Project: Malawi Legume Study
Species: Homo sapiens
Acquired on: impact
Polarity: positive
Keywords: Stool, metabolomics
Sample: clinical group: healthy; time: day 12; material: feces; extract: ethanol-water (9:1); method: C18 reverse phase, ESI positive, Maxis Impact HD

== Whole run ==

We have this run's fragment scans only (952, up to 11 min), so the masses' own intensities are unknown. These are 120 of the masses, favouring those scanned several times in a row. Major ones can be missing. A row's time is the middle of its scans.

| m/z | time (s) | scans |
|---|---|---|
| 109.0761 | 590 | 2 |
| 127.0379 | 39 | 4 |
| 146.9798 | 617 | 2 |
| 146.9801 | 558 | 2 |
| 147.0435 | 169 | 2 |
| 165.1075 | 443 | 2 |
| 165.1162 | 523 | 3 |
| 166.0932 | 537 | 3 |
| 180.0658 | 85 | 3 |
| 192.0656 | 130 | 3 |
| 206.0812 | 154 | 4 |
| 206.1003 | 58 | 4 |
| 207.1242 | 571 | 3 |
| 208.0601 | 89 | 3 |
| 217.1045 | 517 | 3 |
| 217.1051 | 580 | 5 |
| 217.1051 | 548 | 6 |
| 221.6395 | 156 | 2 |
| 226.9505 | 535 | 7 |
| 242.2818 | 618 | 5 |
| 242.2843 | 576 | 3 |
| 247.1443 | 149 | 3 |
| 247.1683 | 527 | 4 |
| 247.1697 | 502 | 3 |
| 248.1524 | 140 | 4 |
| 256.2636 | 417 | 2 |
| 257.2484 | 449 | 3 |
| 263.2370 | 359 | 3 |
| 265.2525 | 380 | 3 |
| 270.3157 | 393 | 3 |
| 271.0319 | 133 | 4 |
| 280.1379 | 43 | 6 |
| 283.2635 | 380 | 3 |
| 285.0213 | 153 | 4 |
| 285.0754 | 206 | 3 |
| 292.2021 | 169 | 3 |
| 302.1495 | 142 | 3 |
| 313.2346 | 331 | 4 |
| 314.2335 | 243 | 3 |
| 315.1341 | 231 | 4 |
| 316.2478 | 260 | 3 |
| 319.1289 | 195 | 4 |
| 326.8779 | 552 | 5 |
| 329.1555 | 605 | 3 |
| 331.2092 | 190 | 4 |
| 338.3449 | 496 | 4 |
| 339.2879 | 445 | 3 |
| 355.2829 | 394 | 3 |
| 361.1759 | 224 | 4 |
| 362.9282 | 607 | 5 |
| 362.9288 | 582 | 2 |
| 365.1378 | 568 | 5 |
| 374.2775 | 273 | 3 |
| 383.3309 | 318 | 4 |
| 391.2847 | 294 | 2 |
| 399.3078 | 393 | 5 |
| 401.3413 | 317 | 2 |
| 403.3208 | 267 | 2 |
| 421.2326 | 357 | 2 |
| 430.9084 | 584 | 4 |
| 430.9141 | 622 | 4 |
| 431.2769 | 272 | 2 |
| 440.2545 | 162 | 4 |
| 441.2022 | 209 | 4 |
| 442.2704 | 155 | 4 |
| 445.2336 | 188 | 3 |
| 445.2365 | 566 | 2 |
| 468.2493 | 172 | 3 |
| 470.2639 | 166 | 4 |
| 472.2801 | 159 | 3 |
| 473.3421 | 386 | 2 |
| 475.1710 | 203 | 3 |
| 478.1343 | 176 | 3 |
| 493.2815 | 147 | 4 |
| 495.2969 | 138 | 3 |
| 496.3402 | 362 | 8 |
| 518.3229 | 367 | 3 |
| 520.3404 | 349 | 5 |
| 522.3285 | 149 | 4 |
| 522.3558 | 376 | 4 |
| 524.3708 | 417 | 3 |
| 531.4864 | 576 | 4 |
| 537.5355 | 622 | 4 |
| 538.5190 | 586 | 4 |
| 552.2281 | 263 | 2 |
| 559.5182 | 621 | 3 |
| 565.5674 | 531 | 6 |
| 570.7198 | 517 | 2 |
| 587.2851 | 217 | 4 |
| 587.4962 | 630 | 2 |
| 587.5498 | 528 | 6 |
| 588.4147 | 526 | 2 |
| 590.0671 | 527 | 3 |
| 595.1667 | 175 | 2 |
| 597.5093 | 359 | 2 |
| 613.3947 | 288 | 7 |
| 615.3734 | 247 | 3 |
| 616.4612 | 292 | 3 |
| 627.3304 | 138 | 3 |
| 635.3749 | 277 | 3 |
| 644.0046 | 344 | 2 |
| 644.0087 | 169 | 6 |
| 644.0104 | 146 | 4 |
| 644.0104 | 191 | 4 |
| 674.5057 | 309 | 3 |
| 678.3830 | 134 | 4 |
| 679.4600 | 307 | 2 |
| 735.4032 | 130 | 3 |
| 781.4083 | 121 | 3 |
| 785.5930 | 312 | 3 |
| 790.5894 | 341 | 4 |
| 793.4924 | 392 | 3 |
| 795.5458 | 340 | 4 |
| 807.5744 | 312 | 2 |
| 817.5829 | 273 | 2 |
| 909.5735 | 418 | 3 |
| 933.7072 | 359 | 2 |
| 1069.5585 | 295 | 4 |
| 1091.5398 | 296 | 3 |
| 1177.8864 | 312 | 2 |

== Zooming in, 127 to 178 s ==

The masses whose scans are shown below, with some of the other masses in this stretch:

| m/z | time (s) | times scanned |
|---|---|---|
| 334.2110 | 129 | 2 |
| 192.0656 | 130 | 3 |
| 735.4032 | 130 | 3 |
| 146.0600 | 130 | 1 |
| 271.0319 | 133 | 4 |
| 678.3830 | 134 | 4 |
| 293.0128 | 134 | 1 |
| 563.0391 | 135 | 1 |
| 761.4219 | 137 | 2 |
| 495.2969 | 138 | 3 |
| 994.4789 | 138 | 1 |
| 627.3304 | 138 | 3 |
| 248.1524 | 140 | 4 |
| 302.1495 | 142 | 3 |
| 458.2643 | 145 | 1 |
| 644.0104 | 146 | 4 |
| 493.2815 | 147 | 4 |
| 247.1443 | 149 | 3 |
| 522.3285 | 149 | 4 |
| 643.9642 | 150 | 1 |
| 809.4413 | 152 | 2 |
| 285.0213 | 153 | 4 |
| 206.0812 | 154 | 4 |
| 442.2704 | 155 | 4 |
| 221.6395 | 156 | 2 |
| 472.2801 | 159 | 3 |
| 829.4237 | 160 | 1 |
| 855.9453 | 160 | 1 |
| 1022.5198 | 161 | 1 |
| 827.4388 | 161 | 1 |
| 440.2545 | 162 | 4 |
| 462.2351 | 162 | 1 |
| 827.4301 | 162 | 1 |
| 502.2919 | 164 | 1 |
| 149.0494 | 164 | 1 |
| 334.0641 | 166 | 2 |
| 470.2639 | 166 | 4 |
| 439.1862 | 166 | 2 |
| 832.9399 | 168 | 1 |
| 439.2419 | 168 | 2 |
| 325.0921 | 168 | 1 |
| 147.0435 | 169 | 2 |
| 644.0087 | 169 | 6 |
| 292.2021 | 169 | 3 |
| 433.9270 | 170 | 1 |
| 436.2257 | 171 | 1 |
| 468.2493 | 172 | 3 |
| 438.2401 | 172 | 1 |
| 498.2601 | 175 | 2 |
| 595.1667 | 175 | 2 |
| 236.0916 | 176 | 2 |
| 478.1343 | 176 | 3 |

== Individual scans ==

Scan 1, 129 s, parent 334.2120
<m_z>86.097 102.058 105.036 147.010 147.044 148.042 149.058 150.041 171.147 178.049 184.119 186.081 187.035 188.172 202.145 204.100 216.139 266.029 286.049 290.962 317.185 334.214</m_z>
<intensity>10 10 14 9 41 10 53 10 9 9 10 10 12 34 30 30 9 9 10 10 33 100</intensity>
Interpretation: Ion formula C18H28N3O3+; adduct and structure open. A better scan would help confirm this.

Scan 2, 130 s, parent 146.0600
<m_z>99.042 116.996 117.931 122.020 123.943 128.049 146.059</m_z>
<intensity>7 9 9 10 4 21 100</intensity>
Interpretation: Ion formula C9H8NO+; adduct and structure open. May be an in-source fragment.

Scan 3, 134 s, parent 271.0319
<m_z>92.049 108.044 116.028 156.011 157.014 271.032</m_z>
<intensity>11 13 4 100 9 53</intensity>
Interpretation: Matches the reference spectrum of sulfamethizole. Formula C9H10N4O2S2, ion [M+H]+, structure Cc1nnc(NS(=O)(=O)c2ccc(N)cc2)s1.
Fragment ions: 92.049: C6H6N+ | 108.044: C6H6NO+ | 116.028: C3H6N3S+ | 156.011: C6H6NO2S+ | 271.032: precursor

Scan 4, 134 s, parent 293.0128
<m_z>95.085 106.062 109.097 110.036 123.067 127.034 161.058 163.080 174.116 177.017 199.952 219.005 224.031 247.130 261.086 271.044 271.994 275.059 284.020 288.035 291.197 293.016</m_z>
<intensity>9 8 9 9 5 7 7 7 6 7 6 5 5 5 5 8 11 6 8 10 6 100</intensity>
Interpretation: Comes out with scan 3, and together they fit one molecule, C9H10N4O2S2, as [M+H]+ there and [M+Na]+ here. That would make the ion C9H10N4NaO2S2+.

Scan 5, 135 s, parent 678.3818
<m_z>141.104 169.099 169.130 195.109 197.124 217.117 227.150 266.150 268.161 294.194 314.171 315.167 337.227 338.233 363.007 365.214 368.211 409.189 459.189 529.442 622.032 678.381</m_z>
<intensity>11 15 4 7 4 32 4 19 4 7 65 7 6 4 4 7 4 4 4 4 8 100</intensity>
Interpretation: Likely formula C32H51N7O9 ([M+H]+, ion C32H52N7O9+). Class: Polypeptides. A better scan would help confirm this.
Fragment ions: 195.109: C5H15N4O4+ | 197.124: C5H17N4O4+ | 227.150: C10H19N4O2+ | 266.150: C13H20N3O3+ | 268.161: C8H22N5O5+ | 337.227: C22H29N2O+ | 459.189: C22H27N4O7+ | 678.381: precursor
Candidates for C32H51N7O9 [M+H]+, with the chance of each: CC(N)C(=O)N1CCCC1C(=O)N1CCCC1C(=O)NC(C(=O)N1CCCC1C(=O)N1CCCC1C(=O)NC(C(=O)O)C(C)O)C(C)C (in silico), p=18% | not listed, p=82%

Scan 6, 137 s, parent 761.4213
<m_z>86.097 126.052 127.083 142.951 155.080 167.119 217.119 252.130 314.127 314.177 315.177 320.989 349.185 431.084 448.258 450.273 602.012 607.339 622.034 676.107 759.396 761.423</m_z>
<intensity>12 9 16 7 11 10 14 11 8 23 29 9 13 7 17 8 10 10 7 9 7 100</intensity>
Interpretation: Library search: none. Formula: undetermined. Small ions: 167.119 C9H15N2O+, 86.097 C5H12N+.

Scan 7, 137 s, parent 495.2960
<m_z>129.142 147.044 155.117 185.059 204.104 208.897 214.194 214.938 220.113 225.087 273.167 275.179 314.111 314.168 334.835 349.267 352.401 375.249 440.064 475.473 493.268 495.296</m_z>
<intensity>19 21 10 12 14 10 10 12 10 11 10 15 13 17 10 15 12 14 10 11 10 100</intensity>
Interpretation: Likely formula C28H38N4O4 ([M+H]+, ion C28H39N4O4+). A better scan would help confirm this.
Fragment ions: 147.044: C9H7O2+ | 155.117: C8H15N2O+ | 185.059: C12H9O2+ | 220.113: C16H14N+ | 225.087: C10H13N2O4+ | 275.179: C21H23+ | 349.267: C24H33N2+ | 495.296: precursor
Candidates for C28H38N4O4 [M+H]+, with the chance of each: O=C1CC(c2ccc(O)cc2)NCCCNCCCCN(C(=O)C=Cc2ccc(O)cc2)CCCN1, p=8% | O=C1CC2NCCCNCCCCN(CCCN1)C(=O)CCc1ccc(O)c(c1)Oc1ccc2cc1 (in silico), p=8% | not listed, p=84%

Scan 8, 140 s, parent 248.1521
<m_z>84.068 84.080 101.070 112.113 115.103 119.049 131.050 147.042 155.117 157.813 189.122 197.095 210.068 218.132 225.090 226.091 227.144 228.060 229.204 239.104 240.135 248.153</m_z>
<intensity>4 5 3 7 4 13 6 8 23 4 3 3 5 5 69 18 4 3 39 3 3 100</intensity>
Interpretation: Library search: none. Formula: undetermined. Small ions: 112.113 C7H14N+, 84.080 C5H10N+.

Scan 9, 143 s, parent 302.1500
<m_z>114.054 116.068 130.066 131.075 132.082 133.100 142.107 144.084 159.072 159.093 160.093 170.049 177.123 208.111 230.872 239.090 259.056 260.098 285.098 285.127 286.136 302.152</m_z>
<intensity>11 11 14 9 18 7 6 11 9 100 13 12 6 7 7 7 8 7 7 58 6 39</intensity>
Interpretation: [M+H]+ of C16H19N3O3; a weak lead is trp-pro, NC(Cc1c[nH]c2ccccc12)C(=O)N1CCCC1C(=O)O or something close to it.
Fragment ions: 114.054: C5H8NO2+ | 130.066: C9H8N+ | 159.093: C10H11N2+ | 208.111: C15H14N+ (loss of CH6N2O3) | 302.152: precursor
Candidates for C16H19N3O3 [M+H]+, with the chance of each: trp-pro, NC(Cc1c[nH]c2ccccc12)C(=O)N1CCCC1C(=O)O, p=45% | NC(Cc1cc2ccccc2[nH]1)C(=O)N1CCCC1C(=O)O, p=4% | not listed, p=51%

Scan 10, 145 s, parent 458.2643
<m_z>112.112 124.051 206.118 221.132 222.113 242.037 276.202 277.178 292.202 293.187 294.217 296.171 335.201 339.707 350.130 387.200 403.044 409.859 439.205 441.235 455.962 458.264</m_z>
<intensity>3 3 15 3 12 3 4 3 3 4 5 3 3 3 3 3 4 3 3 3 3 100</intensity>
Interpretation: Likely formula C25H35N3O5 ([M+H]+, ion C25H36N3O5+). A better scan would help confirm this.
Fragment ions: 112.112: C7H14N+ | 124.051: C5H6N3O+ | 206.118: C12H16NO2+ | 221.132: C17H17+ | 222.113: C12H16NO3+ | 292.202: C16H26N3O2+ | 293.187: C16H25N2O3+ | 294.217: C16H28N3O2+ | 335.201: C23H27O2+ | 441.235: C25H33N2O5+ (loss of NH3) | 458.264: precursor

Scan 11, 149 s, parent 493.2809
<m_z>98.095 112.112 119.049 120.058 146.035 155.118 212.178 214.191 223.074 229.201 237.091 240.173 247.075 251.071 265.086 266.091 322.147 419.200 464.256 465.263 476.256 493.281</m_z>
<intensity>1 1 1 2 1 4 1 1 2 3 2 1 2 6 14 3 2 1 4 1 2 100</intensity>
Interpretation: Likely formula C28H36N4O4 ([M+H]+, ion C28H37N4O4+).
Fragment ions: 112.112: C7H14N+ | 119.049: C8H7O+ | 146.035: C7H4N3O+ | 155.118: C8H15N2O+ | 214.191: C11H24N3O+ | 229.201: C11H25N4O+ | 237.091: C16H13O2+ | 247.075: C17H11O2+ | 251.071: C16H11O3+ | 265.086: C17H13O3+ | 419.200: C25H27N2O4+ (loss of C3H10N2) | 464.256: C27H34N3O4+ (loss of CH3N) | 476.256: C28H34N3O4+ (loss of NH3) | 493.281: precursor
Candidates for C28H36N4O4 [M+H]+, with the chance of each: O=C1C2c3cc(ccc3OC2c2ccc(O)cc2)C2CC(O)=NCCCN1CCCCNCCCN2, p=27% | O=C1CC2NCCCNCCCCN(CCCN1)C(=O)C=Cc1ccc(O)c(c1)Oc1ccc2cc1, p=15% | O=C1CC2NCCCNCCCCN(CCCN1)C(=O)C1c3c(cccc32)OC1c1ccc(O)cc1, p=14% | not listed, p=44%

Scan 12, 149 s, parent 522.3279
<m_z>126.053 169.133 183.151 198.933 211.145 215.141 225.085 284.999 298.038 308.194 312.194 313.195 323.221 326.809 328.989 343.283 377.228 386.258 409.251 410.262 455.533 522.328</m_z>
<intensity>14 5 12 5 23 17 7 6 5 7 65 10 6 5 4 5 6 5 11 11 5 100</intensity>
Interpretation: Likely formula C26H43N5O6 ([M+H]+, ion C26H44N5O6+). Class: Polypeptides. A better scan would help confirm this.
Fragment ions: 211.145: C11H19N2O2+ | 215.141: C10H19N2O3+ | 308.194: C11H26N5O5+ | 323.221: C19H31O4+ | 386.258: C21H32N5O2+ | 409.251: C25H33N2O3+ | 522.328: precursor
Candidates for C26H43N5O6 [M+H]+, with the chance of each: CCC(C)C(N)C(=O)N1CCCC1C(=O)N1CCCC1C(=O)N1CCCC1C(=O)NC(C(=O)O)C(C)C (in silico), p=8% | CC(C)CC(N)C(=O)N1CCCC1C(=O)N1CCCC1C(=O)N1CCCC1C(=O)NC(C(=O)O)C(C)C (in silico), p=7% | not listed, p=85%

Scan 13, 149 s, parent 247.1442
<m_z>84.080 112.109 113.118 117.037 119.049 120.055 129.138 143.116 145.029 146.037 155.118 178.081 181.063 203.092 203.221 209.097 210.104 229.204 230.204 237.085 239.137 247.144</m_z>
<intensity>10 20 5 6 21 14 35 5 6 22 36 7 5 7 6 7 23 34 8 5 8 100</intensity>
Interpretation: Best ion formula, uncertain: C14H19N2O2+. A better scan would help confirm this.

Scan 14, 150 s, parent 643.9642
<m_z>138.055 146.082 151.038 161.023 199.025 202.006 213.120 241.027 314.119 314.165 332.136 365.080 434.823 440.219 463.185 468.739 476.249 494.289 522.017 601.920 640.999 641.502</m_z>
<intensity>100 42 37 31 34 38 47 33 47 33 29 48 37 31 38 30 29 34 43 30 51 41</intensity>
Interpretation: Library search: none. Formula: undetermined. Mass differences fit C3H6 to 601.920. Small ions: 146.082 C6H12NO3+.

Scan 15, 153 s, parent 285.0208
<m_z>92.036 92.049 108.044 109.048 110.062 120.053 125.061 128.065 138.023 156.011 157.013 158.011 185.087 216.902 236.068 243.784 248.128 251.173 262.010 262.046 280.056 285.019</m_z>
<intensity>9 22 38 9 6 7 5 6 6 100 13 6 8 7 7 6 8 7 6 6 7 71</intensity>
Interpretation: [M+H]+ of C10H9ClN4O2S; best candidate, uncertain: Sulfachloropyridazine, Nc1ccc(S(=O)(=O)Nc2ccc(Cl)nn2)cc1. Class: Benzene and substituted derivatives. A better scan would help confirm this.
Fragment ions: 92.049: C6H6N+ | 108.044: C6H6NO+ | 125.061: C7H9O2+ | 156.011: C6H6NO2S+ | 158.011: C5H5ClN3O+ | 285.019: precursor
Candidates for C10H9ClN4O2S [M+H]+, with the chance of each: Sulfachloropyridazine, Nc1ccc(S(=O)(=O)Nc2ccc(Cl)nn2)cc1, p=52% | Sulfaclozine, Nc1ccc(S(=O)(=O)Nc2cncc(Cl)n2)cc1, p=33% | not listed, p=15%

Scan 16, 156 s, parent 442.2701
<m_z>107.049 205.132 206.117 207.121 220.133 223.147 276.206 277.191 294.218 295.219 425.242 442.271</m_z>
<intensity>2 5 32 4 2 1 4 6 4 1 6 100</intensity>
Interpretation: Likely formula C25H35N3O4 ([M+H]+, ion C25H36N3O4+).
Fragment ions: 107.049: C7H7O+ | 206.117: C12H16NO2+ | 220.133: C13H18NO2+ | 223.147: C17H19+ | 276.206: C16H26N3O+ | 277.191: C16H25N2O2+ | 294.218: C16H28N3O2+ | 425.242: C25H33N2O4+ (loss of NH3) | 442.271: precursor
Candidates for C25H35N3O4 [M+H]+, with the chance of each: NCCCCN(CCCNC(=O)CCc1ccc(O)cc1)C(=O)CCc1ccc(O)cc1 (in silico), p=11% | O=C(CCc1ccc(O)cc1)NCCCCNCCCNC(=O)CCc1ccc(O)cc1 (in silico), p=5% | not listed, p=84%

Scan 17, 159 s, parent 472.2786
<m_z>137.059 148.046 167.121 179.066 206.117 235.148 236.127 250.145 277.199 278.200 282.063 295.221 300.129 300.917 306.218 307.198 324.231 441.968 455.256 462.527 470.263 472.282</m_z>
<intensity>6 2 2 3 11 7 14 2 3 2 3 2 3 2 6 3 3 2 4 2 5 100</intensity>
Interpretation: Best ion formula, uncertain: C26H38N3O5+. A better scan would help confirm this.
Fragment ions: 137.059: C8H9O2+ | 179.066: C5H11N2O5+ | 206.117: C12H16NO2+ | 235.148: C18H19+ | 236.127: C13H18NO3+ | 250.145: C14H20NO3+ | 295.221: C13H31N2O5+ | 306.218: C17H28N3O2+ | 455.256: C26H35N2O5+ (loss of NH3) | 472.282: precursor

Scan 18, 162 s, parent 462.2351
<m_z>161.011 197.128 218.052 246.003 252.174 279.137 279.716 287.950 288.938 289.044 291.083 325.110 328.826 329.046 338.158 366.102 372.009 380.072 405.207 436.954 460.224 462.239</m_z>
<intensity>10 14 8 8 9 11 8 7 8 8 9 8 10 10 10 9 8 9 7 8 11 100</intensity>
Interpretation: Ion formula C25H33N3NaO4+; adduct and structure open. This ion alone may not settle the call.

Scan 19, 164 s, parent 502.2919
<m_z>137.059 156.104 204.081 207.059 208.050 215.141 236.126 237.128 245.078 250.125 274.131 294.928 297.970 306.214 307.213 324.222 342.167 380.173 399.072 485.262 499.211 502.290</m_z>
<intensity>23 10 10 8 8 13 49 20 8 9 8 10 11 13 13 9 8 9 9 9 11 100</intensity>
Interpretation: Best ion formula, uncertain: C27H40N3O6+. A better scan would help confirm this.
Fragment ions: 137.059: C8H9O2+ | 204.081: C15H10N+ | 215.141: C10H19N2O3+ | 245.078: C9H13N2O6+ | 307.213: C15H31O6+ | 342.167: C15H24N3O6+ | 485.262: C27H37N2O6+ (loss of NH3) | 502.290: precursor

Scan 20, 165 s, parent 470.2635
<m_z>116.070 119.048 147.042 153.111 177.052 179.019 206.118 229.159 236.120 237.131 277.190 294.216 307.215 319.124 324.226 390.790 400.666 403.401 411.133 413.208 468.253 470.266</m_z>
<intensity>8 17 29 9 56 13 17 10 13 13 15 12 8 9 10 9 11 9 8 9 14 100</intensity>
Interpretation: Likely formula C26H35N3O5 ([M+H]+, ion C26H36N3O5+). A better scan would help confirm this.
Fragment ions: 116.070: C5H10NO2+ | 119.048: C8H7O+ | 177.052: C5H9N2O5+ | 206.118: C12H16NO2+ | 229.159: C16H21O+ | 277.190: C16H25N2O2+ | 294.216: C16H28N3O2+ | 413.208: C23H29N2O5+ (loss of C3H7N) | 470.266: precursor
Candidates for C26H35N3O5 [M+H]+, with the chance of each: COc1cc(C=CC(=O)NCCCCNCCCNC(=O)CCc2ccc(O)cc2)ccc1O (in silico), p=6% | COc1cc(C=CC(=O)N(CCCN)CCCCNC(=O)CCc2ccc(O)cc2)ccc1O (in silico), p=3% | COc1cc(C=CC(=O)N(CCCCNCCCN)C(=O)CCc2ccc(O)cc2)ccc1O (in silico), p=3% | COc1cc(C=CC(=O)N(CCCCN)CCCNC(=O)CCc2ccc(O)cc2)ccc1O (in silico), p=3% | not listed, p=85%

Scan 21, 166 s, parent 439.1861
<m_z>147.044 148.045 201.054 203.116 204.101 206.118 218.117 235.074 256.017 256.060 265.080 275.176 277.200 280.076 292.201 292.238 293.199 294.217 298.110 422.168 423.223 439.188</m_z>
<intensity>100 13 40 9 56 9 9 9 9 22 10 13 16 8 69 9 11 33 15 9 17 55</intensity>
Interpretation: Best ion formula, uncertain: C24H27N2O6+. A better scan would help confirm this.
Fragment ions: 147.044: C9H7O2+ | 201.054: C12H9O3+ | 203.116: C12H15N2O+ | 204.101: C12H14NO2+ | 206.118: C12H16NO2+ | 218.117: C13H16NO2+ | 235.074: C16H11O2+ | 256.060: C14H10NO4+ | 265.080: C12H13N2O5+ | 275.176: C16H23N2O2+ | 439.188: precursor

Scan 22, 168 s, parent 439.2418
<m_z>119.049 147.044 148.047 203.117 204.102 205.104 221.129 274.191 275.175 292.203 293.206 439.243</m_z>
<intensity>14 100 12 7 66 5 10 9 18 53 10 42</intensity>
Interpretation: Likely Dicoumaroyl Spermidine, O=C(C=Cc1ccc(O)cc1)NCCCCNCCCNC(=O)C=Cc1ccc(O)cc1 or a close isomer (C25H31N3O4, [M+H]+). What was isolated is the M+1 isotope of that ion.

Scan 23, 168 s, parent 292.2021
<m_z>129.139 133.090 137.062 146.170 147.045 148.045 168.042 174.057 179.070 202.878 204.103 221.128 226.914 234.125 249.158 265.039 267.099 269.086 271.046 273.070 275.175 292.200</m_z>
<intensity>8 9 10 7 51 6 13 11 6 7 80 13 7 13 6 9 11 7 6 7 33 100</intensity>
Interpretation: Best ion formula, uncertain: C16H26N3O2+. May be an in-source fragment.
Fragment ions: 129.139: C7H17N2+ | 147.045: C9H7O2+ | 204.103: C12H14NO2+ (loss of C4H12N2) | 221.128: C12H17N2O2+ (loss of C4H9N) | 234.125: C12H16N3O2+ (loss of C4H10) | 249.158: C14H21N2O2+ (loss of C2H5N) | 275.175: C16H23N2O2+ (loss of NH3) | 292.200: precursor

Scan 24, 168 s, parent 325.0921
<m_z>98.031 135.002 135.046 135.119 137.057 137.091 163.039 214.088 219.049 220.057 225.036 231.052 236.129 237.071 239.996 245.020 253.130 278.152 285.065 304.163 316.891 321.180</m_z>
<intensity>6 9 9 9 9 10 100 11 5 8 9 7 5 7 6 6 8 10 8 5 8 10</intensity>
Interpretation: Best ion formula, uncertain: C15H17O8+.
Fragment ions: 163.039: C9H7O3+ | 219.049: C8H11O7+

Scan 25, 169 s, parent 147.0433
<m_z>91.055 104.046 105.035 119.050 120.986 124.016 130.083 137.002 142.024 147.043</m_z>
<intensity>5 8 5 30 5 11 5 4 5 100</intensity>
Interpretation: Best ion formula, uncertain: C9H7O2+. A better scan would help confirm this.

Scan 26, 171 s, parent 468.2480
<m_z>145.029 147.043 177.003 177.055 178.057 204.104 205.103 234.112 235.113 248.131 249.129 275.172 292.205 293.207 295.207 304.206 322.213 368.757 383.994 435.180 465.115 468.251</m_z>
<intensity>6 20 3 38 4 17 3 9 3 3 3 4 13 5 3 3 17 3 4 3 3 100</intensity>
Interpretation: [M+H]+ of C26H33N3O5; a weak lead is COc1cc(C=CC(=O)NCCCCN(CCCN)C(=O)C=Cc2ccc(O)cc2)ccc1O or something close to it. Class: Cinnamic acids and derivatives.
Fragment ions: 145.029: C9H5O2+ | 177.055: C10H9O3+ | 205.103: C16H13+ | 234.112: C13H16NO3+ | 249.129: C18H17O+ | 292.205: C21H26N+ | 295.207: C21H27O+ | 304.206: C22H26N+ | 322.213: C17H28N3O3+ | 468.251: precursor
Candidates for C26H33N3O5 [M+H]+, with the chance of each: COc1cc(C=CC(=O)NCCCCN(CCCN)C(=O)C=Cc2ccc(O)cc2)ccc1O, p=11% | COc1cc(C=CC(=O)NCCCCNCCCNC(=O)C=Cc2ccc(O)cc2)ccc1O, p=11% | COc1cc(C=CC(=O)N(CCCCN)CCCNC(=O)C=Cc2ccc(O)cc2)ccc1O, p=10% | COc1cc(C=CC(=O)NCCCNCCCCNC(=O)C=Cc2ccc(O)cc2)ccc1O, p=5% | not listed, p=63%

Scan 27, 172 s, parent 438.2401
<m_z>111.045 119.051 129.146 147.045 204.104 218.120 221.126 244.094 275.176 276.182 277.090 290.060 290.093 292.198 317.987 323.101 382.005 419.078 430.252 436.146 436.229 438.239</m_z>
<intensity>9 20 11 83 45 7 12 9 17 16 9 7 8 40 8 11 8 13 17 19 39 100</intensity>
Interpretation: [M+H]+ of C25H31N3O4; best candidate, uncertain: Dicoumaroyl Spermidine, O=C(C=Cc1ccc(O)cc1)NCCCCNCCCNC(=O)C=Cc1ccc(O)cc1.

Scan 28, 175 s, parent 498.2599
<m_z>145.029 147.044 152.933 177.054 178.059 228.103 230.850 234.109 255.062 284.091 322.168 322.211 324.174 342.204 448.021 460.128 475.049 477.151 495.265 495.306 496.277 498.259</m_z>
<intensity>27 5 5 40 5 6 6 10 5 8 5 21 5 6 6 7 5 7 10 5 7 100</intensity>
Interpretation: [M+H]+ of C27H35N3O6; a weak lead is Di-feruloyl-spermidine, COc1cc(C=CC(=O)NCCCCNCCCNC(=O)C=Cc2ccc(O)c(OC)c2)ccc1O or something close to it.
Fragment ions: 145.029: C9H5O2+ | 147.044: C9H7O2+ | 177.054: C10H9O3+ | 228.103: C14H14NO2+ | 234.109: C8H16N3O5+ | 255.062: C10H11N2O6+ | 284.091: C16H14NO4+ | 322.211: C17H28N3O3+ | 324.174: C24H22N+ | 342.204: C16H28N3O5+ | 498.259: precursor
Candidates for C27H35N3O6 [M+H]+, with the chance of each: Di-feruloyl-spermidine, COc1cc(C=CC(=O)NCCCCNCCCNC(=O)C=Cc2ccc(O)c(OC)c2)ccc1O, p=34% | COc1cc(C=CC(=O)NCCCCN(CCCN)C(=O)C=Cc2ccc(O)c(OC)c2)ccc1O, p=16% | COc1cc(C=CC(=O)NCCCN(CCCCN)C(=O)C=Cc2ccc(O)c(OC)c2)ccc1O, p=7% | not listed, p=43%

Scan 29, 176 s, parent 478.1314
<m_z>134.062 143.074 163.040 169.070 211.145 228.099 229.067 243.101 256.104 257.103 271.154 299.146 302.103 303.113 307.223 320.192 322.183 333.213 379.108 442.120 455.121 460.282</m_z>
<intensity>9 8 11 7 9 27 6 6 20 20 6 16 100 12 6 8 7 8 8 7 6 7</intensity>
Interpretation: Best ion formula, uncertain: C22H24NO11+. A better scan would help confirm this.
Fragment ions: 163.040: C9H7O3+ | 169.070: C5H13O6+ | 243.101: C15H15O3+ | 257.103: C12H17O6+ | 302.103: C16H16NO5+

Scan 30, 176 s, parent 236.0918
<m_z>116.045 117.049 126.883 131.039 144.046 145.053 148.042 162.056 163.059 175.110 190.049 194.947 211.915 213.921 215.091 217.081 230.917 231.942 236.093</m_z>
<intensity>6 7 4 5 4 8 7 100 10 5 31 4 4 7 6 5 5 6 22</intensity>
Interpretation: Likely formula C12H13NO4 ([M+H]+, ion C12H14NO4+). A better scan would help confirm this.
Fragment ions: 144.046: C9H6NO+ (loss of C3H8O3) | 162.056: C9H8NO2+ (loss of C3H6O2) | 190.049: C10H8NO3+ (loss of C2H6O) | 236.093: precursor

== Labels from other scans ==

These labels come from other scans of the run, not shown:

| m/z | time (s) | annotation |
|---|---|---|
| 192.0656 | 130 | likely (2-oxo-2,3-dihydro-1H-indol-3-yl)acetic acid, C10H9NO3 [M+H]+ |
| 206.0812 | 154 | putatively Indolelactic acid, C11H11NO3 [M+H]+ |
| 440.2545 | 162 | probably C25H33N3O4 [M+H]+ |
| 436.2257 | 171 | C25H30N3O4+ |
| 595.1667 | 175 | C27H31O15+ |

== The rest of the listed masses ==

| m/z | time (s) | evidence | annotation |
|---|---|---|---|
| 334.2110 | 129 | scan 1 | probably C18H28N3O3+ |
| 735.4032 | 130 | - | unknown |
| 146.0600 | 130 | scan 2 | probably C9H8NO+ |
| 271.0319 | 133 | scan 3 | putatively sulfamethizole, C9H10N4O2S2 [M+H]+, often an added standard |
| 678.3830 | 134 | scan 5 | probably C32H51N7O9 [M+H]+ |
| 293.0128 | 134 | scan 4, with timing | probably [M+Na]+ of the molecule that gives 271.0319 (putatively sulfamethizole), often an added standard |
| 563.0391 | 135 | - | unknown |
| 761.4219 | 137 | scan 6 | unknown |
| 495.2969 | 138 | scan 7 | probably C28H38N4O4 [M+H]+ |
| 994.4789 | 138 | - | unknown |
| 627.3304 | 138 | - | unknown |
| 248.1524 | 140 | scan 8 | unknown |
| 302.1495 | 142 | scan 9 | tentatively trp-pro or an isomer, C16H19N3O3 [M+H]+ |
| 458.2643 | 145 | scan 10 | probably C25H35N3O5 [M+H]+ |
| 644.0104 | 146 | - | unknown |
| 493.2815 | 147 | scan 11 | probably C28H36N4O4 [M+H]+ |
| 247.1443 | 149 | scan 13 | tentatively C14H19N2O2+ |
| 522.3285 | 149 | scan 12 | probably C26H43N5O6 [M+H]+ |
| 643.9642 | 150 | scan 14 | unknown |
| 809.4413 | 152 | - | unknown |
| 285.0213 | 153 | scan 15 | tentatively Sulfachloropyridazine, C10H9ClN4O2S [M+H]+, often an added standard |
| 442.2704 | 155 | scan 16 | probably C25H35N3O4 [M+H]+ |
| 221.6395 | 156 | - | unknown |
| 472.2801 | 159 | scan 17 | tentatively C26H38N3O5+ |
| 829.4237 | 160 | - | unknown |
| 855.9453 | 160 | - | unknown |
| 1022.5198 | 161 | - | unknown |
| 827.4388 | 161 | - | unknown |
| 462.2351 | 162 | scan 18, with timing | probably [M+Na]+ of the molecule that gives 440.2545 (C25H33N3O4) |
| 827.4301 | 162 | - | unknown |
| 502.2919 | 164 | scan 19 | tentatively C27H40N3O6+ |
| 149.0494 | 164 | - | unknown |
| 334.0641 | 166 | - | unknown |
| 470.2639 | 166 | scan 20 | probably C26H35N3O5 [M+H]+ |
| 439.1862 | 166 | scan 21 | tentatively C24H27N2O6+ |
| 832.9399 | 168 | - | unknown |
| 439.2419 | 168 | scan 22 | perhaps an isotope peak of C25H32N3O4+ |
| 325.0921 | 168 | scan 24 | tentatively C15H17O8+ |
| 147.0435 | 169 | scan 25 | tentatively C9H7O2+ |
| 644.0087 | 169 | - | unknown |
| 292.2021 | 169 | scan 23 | tentatively C16H26N3O2+ |
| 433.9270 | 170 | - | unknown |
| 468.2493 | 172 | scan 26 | tentatively COc1cc(C=CC(=O)NCCCCN(CCCN)C(=O)C=Cc2ccc(O)cc2)ccc1O or an isomer, C26H33N3O5 [M+H]+ |
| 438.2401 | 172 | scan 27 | tentatively Dicoumaroyl Spermidine, C25H31N3O4 [M+H]+ |
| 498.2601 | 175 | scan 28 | tentatively Di-feruloyl-spermidine or an isomer, C27H35N3O6 [M+H]+ |
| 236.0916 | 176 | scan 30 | probably C12H13NO4 [M+H]+ |
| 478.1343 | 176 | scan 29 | tentatively C22H24NO11+ |

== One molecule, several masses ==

- At 133 s, 2 masses probably come from one molecule, putatively sulfamethizole (C9H10N4O2S2), often an added standard: 271.0319 [M+H]+ and 293.0128 [M+Na]+.
- At 162 s, 2 masses probably come from one molecule, C25H33N3O4: 440.2545 [M+H]+ and 462.2351 [M+Na]+.